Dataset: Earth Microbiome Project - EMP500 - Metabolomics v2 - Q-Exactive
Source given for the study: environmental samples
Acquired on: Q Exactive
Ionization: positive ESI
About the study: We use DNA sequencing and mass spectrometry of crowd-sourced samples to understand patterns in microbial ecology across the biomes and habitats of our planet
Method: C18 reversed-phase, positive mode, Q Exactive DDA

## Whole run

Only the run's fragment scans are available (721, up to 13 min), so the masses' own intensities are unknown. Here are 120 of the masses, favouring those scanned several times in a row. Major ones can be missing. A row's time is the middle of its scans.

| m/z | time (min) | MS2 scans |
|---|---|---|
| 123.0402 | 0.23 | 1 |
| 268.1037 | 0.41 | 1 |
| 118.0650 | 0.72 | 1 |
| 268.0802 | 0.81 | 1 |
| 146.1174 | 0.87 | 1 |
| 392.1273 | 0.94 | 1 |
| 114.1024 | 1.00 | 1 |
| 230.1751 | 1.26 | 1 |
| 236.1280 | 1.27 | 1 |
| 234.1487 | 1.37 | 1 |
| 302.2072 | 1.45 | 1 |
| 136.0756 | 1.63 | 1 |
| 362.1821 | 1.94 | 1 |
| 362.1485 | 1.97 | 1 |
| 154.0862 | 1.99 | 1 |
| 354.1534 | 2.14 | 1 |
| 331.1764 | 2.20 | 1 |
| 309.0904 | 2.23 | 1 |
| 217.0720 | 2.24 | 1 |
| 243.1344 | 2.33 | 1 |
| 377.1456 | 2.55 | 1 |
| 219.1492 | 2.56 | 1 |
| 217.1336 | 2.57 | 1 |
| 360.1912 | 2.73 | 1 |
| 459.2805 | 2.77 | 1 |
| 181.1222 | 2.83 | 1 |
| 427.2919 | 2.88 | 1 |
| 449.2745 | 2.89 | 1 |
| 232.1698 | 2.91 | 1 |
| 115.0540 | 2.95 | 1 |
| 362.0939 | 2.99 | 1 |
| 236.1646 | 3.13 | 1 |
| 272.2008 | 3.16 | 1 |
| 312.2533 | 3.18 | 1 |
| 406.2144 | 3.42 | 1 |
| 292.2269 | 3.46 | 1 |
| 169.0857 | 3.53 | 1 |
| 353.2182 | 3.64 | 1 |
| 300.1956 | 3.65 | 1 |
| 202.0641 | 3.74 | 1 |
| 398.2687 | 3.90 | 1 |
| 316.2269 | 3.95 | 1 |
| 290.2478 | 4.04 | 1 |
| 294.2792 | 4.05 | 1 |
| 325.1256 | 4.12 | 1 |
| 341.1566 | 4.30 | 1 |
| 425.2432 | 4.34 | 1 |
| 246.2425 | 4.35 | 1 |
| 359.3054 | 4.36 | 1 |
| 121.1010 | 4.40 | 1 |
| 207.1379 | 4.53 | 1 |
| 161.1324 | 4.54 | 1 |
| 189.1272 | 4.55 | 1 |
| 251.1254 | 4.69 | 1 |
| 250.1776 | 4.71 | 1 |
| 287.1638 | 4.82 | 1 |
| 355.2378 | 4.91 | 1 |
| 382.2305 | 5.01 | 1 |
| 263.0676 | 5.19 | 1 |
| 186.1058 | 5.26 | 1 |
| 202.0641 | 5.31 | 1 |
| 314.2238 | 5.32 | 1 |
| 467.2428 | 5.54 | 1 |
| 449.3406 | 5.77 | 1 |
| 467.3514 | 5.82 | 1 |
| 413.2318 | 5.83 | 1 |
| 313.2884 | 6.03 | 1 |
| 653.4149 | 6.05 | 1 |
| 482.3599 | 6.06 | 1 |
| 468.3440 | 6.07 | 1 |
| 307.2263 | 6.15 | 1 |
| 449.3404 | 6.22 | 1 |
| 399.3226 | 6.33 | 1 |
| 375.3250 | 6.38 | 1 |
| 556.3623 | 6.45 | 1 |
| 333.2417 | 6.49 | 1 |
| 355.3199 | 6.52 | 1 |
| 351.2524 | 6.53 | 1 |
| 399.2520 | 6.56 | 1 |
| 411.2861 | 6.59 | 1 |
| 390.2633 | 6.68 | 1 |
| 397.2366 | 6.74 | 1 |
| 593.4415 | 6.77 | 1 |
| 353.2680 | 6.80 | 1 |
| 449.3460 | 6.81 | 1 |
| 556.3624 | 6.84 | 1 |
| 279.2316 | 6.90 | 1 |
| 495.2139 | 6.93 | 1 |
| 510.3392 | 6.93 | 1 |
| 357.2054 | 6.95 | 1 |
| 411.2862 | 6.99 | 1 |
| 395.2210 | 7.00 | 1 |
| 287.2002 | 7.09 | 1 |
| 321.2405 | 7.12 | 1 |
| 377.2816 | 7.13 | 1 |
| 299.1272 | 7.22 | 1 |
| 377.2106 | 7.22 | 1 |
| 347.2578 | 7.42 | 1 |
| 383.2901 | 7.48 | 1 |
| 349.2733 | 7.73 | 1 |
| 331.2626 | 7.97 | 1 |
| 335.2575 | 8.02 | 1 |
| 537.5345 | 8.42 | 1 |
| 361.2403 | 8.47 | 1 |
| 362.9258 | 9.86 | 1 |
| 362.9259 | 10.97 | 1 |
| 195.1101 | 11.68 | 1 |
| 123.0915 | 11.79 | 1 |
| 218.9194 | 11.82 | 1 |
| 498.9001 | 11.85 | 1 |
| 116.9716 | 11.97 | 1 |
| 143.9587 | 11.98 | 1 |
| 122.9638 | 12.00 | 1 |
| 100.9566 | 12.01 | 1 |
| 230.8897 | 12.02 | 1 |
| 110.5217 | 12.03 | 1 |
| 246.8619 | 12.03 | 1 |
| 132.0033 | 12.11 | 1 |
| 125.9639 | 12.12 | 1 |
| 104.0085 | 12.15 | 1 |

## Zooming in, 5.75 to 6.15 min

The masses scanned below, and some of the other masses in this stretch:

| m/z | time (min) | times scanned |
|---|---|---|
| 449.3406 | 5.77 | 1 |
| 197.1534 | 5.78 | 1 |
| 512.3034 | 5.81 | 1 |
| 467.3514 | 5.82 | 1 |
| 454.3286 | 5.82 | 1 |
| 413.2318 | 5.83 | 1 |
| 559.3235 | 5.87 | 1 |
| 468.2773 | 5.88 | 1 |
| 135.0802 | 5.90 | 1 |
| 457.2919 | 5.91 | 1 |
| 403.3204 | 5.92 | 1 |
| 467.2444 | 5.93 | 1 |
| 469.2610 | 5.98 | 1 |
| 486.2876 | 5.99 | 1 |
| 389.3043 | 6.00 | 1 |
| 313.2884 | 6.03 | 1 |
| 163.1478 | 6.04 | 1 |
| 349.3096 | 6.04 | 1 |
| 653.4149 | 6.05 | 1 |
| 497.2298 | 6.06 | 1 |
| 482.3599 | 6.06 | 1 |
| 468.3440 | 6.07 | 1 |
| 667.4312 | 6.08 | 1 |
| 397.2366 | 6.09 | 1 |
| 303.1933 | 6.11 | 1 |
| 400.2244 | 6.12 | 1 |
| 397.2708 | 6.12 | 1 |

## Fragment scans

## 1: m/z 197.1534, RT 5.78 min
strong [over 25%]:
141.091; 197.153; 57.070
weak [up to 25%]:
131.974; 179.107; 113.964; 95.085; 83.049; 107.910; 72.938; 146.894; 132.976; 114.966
C12H21O2+; most likely C12H20O2 as [M+H]+. No structure assigned. Estimated probability 0.95.
Peak formulas, by exact mass: 197.153 precursor | 141.091 C8H13O2+ | 95.085 C7H11+ | 83.049 C5H7O+ | 57.070 C4H9+
Candidates for C12H20O2 [M+H]+, with the chance of each: 2-tert-butyl-5,5-dimethylcyclohexane-1,3-dione, CC1(C)CC(=O)C(C(C)(C)C)C(=O)C1, p=44% | 5,5-dimethyl-3-(2-methylpropoxy)cyclohex-2-en-1-one, CC(C)COC1=CC(=O)CC(C)(C)C1, p=6% | something else, p=50%

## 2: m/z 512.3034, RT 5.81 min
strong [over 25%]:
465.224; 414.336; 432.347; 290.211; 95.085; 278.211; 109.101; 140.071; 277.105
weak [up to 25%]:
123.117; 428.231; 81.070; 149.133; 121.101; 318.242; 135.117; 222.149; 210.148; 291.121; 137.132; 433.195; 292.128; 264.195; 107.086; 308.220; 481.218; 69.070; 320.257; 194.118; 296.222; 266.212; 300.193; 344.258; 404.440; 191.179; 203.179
Best ion formula, uncertain: C27H46NO6S+. Estimated probability 0.59.
Peak formulas, by exact mass: 432.347 C27H46NO3+ | 414.336 C27H44NO2+ | 344.258 C22H34NO2+ | 318.242 C20H32NO2+ | 296.222 C17H30NO3+ | 291.121 C16H19O5+ | 290.211 C18H28NO2+ | 278.211 C17H28NO2+ | 277.105 C19H17S+ | 266.212 C16H28NO2+ | 264.195 C16H26NO2+ | 222.149 C13H20NO2+ | 210.148 C12H20NO2+ | 203.179 C15H23+ | 194.118 C11H16NO2+ | 191.179 C14H23+ | 149.133 C11H17+ | 140.071 C7H10NO2+ | 137.132 C10H17+ | 135.117 C10H15+ | 123.117 C9H15+ | 121.101 C9H13+ | 109.101 C8H13+ | 107.086 C8H11+ | 95.085 C7H11+ | 81.070 C6H9+ | 69.070 C5H9+

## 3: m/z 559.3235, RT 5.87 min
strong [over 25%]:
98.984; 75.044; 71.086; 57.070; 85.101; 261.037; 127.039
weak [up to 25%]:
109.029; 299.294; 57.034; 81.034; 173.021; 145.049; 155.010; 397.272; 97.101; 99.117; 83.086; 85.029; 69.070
Tentatively the lipid LPI O-16:0 (C25H51O11P, [M+H]+). Estimated probability 0.66.
Peak formulas, by exact mass: 397.272 C19H42O6P+ | 299.294 C19H39O2+ | 261.037 C6H14O9P+ | 173.021 C3H10O6P+ | 155.010 C3H8O5P+ | 145.049 C6H9O4+ | 127.039 C6H7O3+ | 109.029 C6H5O2+ | 99.117 C7H15+ | 98.984 H4O4P+ | 97.101 C7H13+ | 85.101 C6H13+ | 83.086 C6H11+ | 81.034 C5H5O+ | 75.044 C3H7O2+ | 71.086 C5H11+ | 57.070 C4H9+ | 57.034 C3H5O+

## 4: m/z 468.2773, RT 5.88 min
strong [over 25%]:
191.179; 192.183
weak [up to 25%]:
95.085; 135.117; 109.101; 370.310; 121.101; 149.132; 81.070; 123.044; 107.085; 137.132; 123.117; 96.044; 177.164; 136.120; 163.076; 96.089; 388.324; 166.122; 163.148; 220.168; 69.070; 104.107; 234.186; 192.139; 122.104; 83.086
By mass alone: 149.132 C11H17+, 137.132 C10H17+, 135.117 C10H15+, 123.117 C9H15+, 123.044 C7H7O2+, 121.101 C9H13+, 109.101 C8H13+, 107.085 C8H11+, 96.044 C5H6NO+, 95.085 C7H11+, 81.070 C6H9+. Formula: undetermined. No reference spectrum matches.

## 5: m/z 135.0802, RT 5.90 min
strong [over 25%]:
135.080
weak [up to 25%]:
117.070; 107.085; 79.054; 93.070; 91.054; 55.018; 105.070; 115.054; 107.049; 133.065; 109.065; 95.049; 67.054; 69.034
Ion formula C9H11O+; adduct and structure open. Estimated probability 1.00.
Peak formulas, by exact mass: 135.080 precursor | 117.070 C9H9+ | 109.065 C7H9O+ | 107.085 C8H11+ | 107.049 C7H7O+ | 105.070 C8H9+ | 95.049 C6H7O+ | 93.070 C7H9+ | 91.054 C7H7+ | 79.054 C6H7+ | 67.054 C5H7+ | 55.018 C3H3O+
Candidates for C9H12O2 [M+H-H2O]+, with the chance of each: 3a-hydroxy-5,6,7,7a-tetrahydro-4H-inden-1-one, O=C1C=CC2(O)CCCCC12, p=4% | 7-hydroxy-3a,4,5,6,7,7a-hexahydroinden-1-one, O=C1C=CC2CCCC(O)C12, p=3% | 3-(cyclohexen-1-yl)prop-2-enoic acid, O=C(O)C=CC1=CCCCC1, p=3% | something else, p=90%

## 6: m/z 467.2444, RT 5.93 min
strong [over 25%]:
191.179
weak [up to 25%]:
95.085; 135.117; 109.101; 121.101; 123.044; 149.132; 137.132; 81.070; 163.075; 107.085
By mass alone: 149.132 C11H17+, 137.132 C10H17+, 135.117 C10H15+, 123.044 C7H7O2+, 121.101 C9H13+, 109.101 C8H13+, 95.085 C7H11+. Ranked ion formulas (unconfirmed): C28H35O6+ 0.19. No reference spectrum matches.

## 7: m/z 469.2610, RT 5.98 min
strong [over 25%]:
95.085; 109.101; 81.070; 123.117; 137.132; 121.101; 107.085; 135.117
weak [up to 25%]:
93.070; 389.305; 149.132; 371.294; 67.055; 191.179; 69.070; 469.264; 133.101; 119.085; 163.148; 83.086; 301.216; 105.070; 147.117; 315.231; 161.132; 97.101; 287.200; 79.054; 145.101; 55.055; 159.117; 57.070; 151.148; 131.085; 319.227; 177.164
Ion formula C25H41O6S+; adduct and structure open. This ion alone may not settle the call. Estimated probability 0.96.
Peak formulas, by exact mass: 469.264 precursor | 389.305 C25H41O3+ | 371.294 C25H39O2+ | 319.227 C20H31O3+ | 315.231 C21H31O2+ | 301.216 C20H29O2+ | 287.200 C19H27O2+ | 191.179 C14H23+ | 177.164 C13H21+ | 163.148 C12H19+ | 161.132 C12H17+ | 159.117 C12H15+ | 151.148 C11H19+ | 149.132 C11H17+ | 147.117 C11H15+ | 145.101 C11H13+ | 137.132 C10H17+ | 135.117 C10H15+ | 133.101 C10H13+ | 131.085 C10H11+ | 123.117 C9H15+ | 121.101 C9H13+ | 119.085 C9H11+ | 109.101 C8H13+ | 107.085 C8H11+ | 105.070 C8H9+ | 97.101 C7H13+ | 95.085 C7H11+ | 93.070 C7H9+ | 83.086 C6H11+ | 81.070 C6H9+ | 79.054 C6H7+ | 69.070 C5H9+ | 67.055 C5H7+ | 57.070 C4H9+ | 55.055 C4H7+

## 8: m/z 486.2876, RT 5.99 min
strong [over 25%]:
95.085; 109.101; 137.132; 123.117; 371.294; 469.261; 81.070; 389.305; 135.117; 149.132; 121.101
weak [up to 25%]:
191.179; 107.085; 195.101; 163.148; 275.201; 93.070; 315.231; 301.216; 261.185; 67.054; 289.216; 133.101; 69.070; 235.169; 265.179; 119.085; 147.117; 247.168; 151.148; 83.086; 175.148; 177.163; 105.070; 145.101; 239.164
C25H44NO6S+; most likely C25H40O6S as [M+NH4]+. No structure assigned. Estimated probability 0.99.
Peak formulas, by exact mass: 469.261 C25H41O6S+ | 389.305 C25H41O3+ | 315.231 C21H31O2+ | 301.216 C20H29O2+ | 289.216 C19H29O2+ | 275.201 C18H27O2+ | 265.179 C16H25O3+ | 261.185 C17H25O2+ | 247.168 C16H23O2+ | 239.164 C14H23O3+ | 235.169 C15H23O2+ | 195.101 C11H15O3+ | 191.179 C14H23+ | 177.163 C13H21+ | 175.148 C13H19+ | 163.148 C12H19+ | 151.148 C11H19+ | 149.132 C11H17+ | 147.117 C11H15+ | 145.101 C11H13+ | 137.132 C10H17+ | 135.117 C10H15+ | 133.101 C10H13+ | 123.117 C9H15+ | 121.101 C9H13+ | 119.085 C9H11+ | 109.101 C8H13+ | 107.085 C8H11+ | 105.070 C8H9+ | 95.085 C7H11+ | 93.070 C7H9+ | 83.086 C6H11+ | 81.070 C6H9+ | 69.070 C5H9+ | 67.054 C5H7+
Candidates for C25H40O6S [M+NH4]+, with the chance of each: halisulfate 9, CC1CCC2C(=CCCC2(C)C)C1(C)CCC(CCCC1=CC(=O)OC1)COS(=O)(=O)O, p=7% | CC1CCC2C(=CCCC2(C)C)C1(C)CCC(CCCC1=CCOC1=O)COS(=O)(=O)O, p=5% | something else, p=88%

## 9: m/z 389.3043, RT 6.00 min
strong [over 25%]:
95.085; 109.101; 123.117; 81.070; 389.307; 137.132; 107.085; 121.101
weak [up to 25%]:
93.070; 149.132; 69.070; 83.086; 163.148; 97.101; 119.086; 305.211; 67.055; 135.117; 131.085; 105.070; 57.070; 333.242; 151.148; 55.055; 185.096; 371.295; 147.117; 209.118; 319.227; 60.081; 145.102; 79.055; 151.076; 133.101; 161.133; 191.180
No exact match. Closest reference: FA 22:4 ([M+H]+ 333.2788), shifted by +56.0262 (+C3H4O). 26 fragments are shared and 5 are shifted. Ion C25H41O3+, neutral C25H40O3. The formula is firmer than the structure.
Peak formulas, by exact mass: 389.307 precursor | 371.295 C25H39O2+ | 333.242 C21H33O3+ | 319.227 C20H31O3+ | 305.211 C19H29O3+ | 191.180 C14H23+ | 185.096 C13H13O+ | 163.148 C12H19+ | 161.133 C12H17+ | 151.148 C11H19+ | 149.132 C11H17+ | 147.117 C11H15+ | 145.102 C11H13+ | 137.132 C10H17+ | 135.117 C10H15+ | 133.101 C10H13+ | 131.085 C10H11+ | 123.117 C9H15+ | 121.101 C9H13+ | 119.086 C9H11+ | 109.101 C8H13+ | 107.085 C8H11+ | 105.070 C8H9+ | 97.101 C7H13+ | 95.085 C7H11+ | 93.070 C7H9+ | 83.086 C6H11+ | 81.070 C6H9+ | 79.055 C6H7+

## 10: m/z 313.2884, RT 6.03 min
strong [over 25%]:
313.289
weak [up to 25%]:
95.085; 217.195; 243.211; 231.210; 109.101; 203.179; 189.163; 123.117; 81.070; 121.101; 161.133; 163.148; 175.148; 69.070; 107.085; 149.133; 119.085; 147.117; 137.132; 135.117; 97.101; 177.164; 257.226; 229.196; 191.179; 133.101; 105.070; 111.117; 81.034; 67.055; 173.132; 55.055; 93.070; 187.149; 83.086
Ion formula C23H37+; adduct and structure open. Estimated probability 0.90.
Peak formulas, by exact mass: 313.289 precursor | 257.226 C19H29+ | 243.211 C18H27+ | 231.210 C17H27+ | 217.195 C16H25+ | 203.179 C15H23+ | 191.179 C14H23+ | 189.163 C14H21+ | 187.149 C14H19+ | 177.164 C13H21+ | 175.148 C13H19+ | 173.132 C13H17+ | 163.148 C12H19+ | 161.133 C12H17+ | 149.133 C11H17+ | 147.117 C11H15+ | 137.132 C10H17+ | 135.117 C10H15+ | 133.101 C10H13+ | 123.117 C9H15+ | 121.101 C9H13+ | 119.085 C9H11+ | 111.117 C8H15+ | 109.101 C8H13+ | 107.085 C8H11+ | 105.070 C8H9+ | 97.101 C7H13+ | 95.085 C7H11+ | 93.070 C7H9+ | 83.086 C6H11+ | 81.070 C6H9+ | 69.070 C5H9+ | 67.055 C5H7+ | 55.055 C4H7+

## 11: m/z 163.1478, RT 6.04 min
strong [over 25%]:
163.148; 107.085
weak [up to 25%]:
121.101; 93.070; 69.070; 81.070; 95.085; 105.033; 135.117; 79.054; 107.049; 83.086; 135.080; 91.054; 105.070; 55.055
Ion formula C12H19+; adduct and structure open. Estimated probability 1.00.
Peak formulas, by exact mass: 163.148 precursor | 135.117 C10H15+ | 121.101 C9H13+ | 107.085 C8H11+ | 95.085 C7H11+ | 93.070 C7H9+ | 83.086 C6H11+ | 81.070 C6H9+ | 79.054 C6H7+ | 69.070 C5H9+

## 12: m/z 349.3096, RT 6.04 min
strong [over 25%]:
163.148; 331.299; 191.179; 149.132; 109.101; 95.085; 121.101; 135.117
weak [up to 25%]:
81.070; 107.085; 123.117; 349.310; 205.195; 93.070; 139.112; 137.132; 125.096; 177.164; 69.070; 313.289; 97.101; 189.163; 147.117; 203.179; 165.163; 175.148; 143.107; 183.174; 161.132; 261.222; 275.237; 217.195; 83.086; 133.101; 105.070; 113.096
Ion formula C23H41O2+; adduct and structure open. Estimated probability 0.99.
Peak formulas, by exact mass: 349.310 precursor | 331.299 C23H39O+ | 313.289 C23H37+ | 261.222 C18H29O+ | 205.195 C15H25+ | 203.179 C15H23+ | 191.179 C14H23+ | 189.163 C14H21+ | 183.174 C12H23O+ | 177.164 C13H21+ | 175.148 C13H19+ | 165.163 C12H21+ | 163.148 C12H19+ | 161.132 C12H17+ | 149.132 C11H17+ | 147.117 C11H15+ | 143.107 C8H15O2+ | 139.112 C9H15O+ | 137.132 C10H17+ | 135.117 C10H15+ | 125.096 C8H13O+ | 123.117 C9H15+ | 121.101 C9H13+ | 109.101 C8H13+ | 107.085 C8H11+ | 97.101 C7H13+ | 95.085 C7H11+ | 93.070 C7H9+ | 81.070 C6H9+ | 69.070 C5H9+

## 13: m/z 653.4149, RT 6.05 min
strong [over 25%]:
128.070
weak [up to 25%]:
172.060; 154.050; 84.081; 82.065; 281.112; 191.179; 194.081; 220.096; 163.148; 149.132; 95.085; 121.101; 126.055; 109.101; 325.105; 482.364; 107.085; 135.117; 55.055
By mass alone: 163.148 C12H19+, 154.050 C7H8NO3+, 149.132 C11H17+, 128.070 C6H10NO2+, 95.085 C7H11+, 84.081 C5H10N+, 82.065 C5H8N+. Possible markers: 84.081 (lysine or pipecolate immonium). Ranked ion formulas (unconfirmed): C38H57N2O7+ 0.20. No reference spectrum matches.

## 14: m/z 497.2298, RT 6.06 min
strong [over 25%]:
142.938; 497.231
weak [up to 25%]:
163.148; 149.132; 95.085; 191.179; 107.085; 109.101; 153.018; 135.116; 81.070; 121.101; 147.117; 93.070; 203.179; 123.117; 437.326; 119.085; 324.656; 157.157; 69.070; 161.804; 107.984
By mass alone: 163.148 C12H19+, 149.132 C11H17+, 147.117 C11H15+, 135.116 C10H15+, 121.101 C9H13+, 109.101 C8H13+, 107.085 C8H11+, 95.085 C7H11+, 81.070 C6H9+. Formula: undetermined. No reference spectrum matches.

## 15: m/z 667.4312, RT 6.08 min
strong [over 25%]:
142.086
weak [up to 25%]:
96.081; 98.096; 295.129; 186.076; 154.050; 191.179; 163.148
By mass alone: 142.086 C7H12NO2+, 98.096 C6H12N+, 96.081 C6H10N+. Ranked ion formulas (unconfirmed): C39H59N2O7+ 0.21. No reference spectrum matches.

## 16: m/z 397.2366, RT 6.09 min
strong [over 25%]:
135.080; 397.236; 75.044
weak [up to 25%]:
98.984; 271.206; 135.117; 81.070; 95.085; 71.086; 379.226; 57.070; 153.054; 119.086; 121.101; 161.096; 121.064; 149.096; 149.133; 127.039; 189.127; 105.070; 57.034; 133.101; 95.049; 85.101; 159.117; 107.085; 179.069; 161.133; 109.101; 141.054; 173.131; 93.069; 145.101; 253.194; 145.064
Ion formula C25H33O4+; adduct and structure open. Estimated probability 1.00. Class: Prenol lipids.
Peak formulas, by exact mass: 397.236 precursor | 379.226 C25H31O3+ | 271.206 C19H27O+ | 253.194 C19H25+ | 189.127 C13H17O+ | 179.069 C10H11O3+ | 173.131 C13H17+ | 161.133 C12H17+ | 161.096 C11H13O+ | 159.117 C12H15+ | 153.054 C8H9O3+ | 149.133 C11H17+ | 149.096 C10H13O+ | 145.101 C11H13+ | 145.064 C10H9O+ | 141.054 C7H9O3+ | 135.117 C10H15+ | 135.080 C9H11O+ | 133.101 C10H13+ | 127.039 C6H7O3+ | 121.101 C9H13+ | 121.064 C8H9O+ | 119.086 C9H11+ | 109.101 C8H13+ | 107.085 C8H11+ | 105.070 C8H9+ | 95.085 C7H11+ | 95.049 C6H7O+ | 93.069 C7H9+ | 85.101 C6H13+ | 81.070 C6H9+ | 75.044 C3H7O2+ | 71.086 C5H11+ | 57.070 C4H9+ | 57.034 C3H5O+

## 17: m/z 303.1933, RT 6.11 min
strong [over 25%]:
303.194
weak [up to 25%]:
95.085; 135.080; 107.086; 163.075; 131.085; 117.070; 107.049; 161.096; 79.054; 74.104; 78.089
Ion formula C17H28NaO3+; adduct and structure open. This ion alone may not settle the call. Estimated probability 0.93.
Peak formulas, by exact mass: 303.194 precursor | 163.075 C10H11O2+ | 161.096 C11H13O+ | 135.080 C9H11O+ | 131.085 C10H11+ | 117.070 C9H9+ | 107.086 C8H11+ | 107.049 C7H7O+ | 95.085 C7H11+ | 79.054 C6H7+

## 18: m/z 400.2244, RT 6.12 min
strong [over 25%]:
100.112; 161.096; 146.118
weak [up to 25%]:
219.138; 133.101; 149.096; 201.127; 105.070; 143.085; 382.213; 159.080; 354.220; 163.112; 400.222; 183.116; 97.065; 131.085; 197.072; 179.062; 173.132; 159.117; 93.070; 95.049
By mass alone: 163.112 C11H15O+, 149.096 C10H13O+, 146.118 C7H16NO2+, 143.085 C11H11+, 133.101 C10H13+, 105.070 C8H9+, 100.112 C6H14N+. Ranked ion formulas (unconfirmed): C20H35NO5P+ 0.41; C22H30N3O4+ 0.30. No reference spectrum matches.

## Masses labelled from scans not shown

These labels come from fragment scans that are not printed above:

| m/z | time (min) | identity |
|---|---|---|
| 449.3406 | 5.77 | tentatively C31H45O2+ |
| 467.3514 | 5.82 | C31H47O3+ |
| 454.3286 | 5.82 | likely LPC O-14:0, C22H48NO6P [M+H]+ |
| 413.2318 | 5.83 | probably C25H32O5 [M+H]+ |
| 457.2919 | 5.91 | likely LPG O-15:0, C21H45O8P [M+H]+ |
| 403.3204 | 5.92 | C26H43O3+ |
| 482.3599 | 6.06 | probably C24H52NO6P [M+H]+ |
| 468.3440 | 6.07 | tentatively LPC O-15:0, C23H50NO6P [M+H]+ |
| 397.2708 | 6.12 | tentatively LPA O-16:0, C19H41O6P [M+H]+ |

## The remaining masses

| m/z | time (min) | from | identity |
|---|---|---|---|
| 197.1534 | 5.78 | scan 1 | probably C12H20O2 [M+H]+ |
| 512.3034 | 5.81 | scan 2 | tentatively C27H46NO6S+ |
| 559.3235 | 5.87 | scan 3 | tentatively LPI O-16:0, C25H51O11P [M+H]+ |
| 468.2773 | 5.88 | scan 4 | unlabelled |
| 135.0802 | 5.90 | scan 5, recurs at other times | C9H11O+ (perhaps background, or a peak's tail) |
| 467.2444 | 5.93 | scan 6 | unlabelled |
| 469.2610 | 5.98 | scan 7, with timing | probably [M+H]+ of the molecule that gives 486.2876 (C25H40O6S) |
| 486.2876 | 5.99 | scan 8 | probably C25H40O6S [M+NH4]+ |
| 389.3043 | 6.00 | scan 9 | probably C25H40O3 [M+H]+ |
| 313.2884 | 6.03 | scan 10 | C23H37+ |
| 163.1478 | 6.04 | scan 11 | C12H19+ |
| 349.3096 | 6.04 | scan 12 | C23H41O2+ |
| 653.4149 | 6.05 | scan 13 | unlabelled |
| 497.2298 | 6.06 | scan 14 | unlabelled |
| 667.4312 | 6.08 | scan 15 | unlabelled |
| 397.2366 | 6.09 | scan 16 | C25H33O4+ |
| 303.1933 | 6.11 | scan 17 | probably C17H28NaO3+ |
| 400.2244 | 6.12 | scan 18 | unlabelled |

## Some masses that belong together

- At 5.99 min, 2 masses probably come from one molecule, C25H40O6S: 486.2876 [M+NH4]+ and 469.2610 [M+H]+.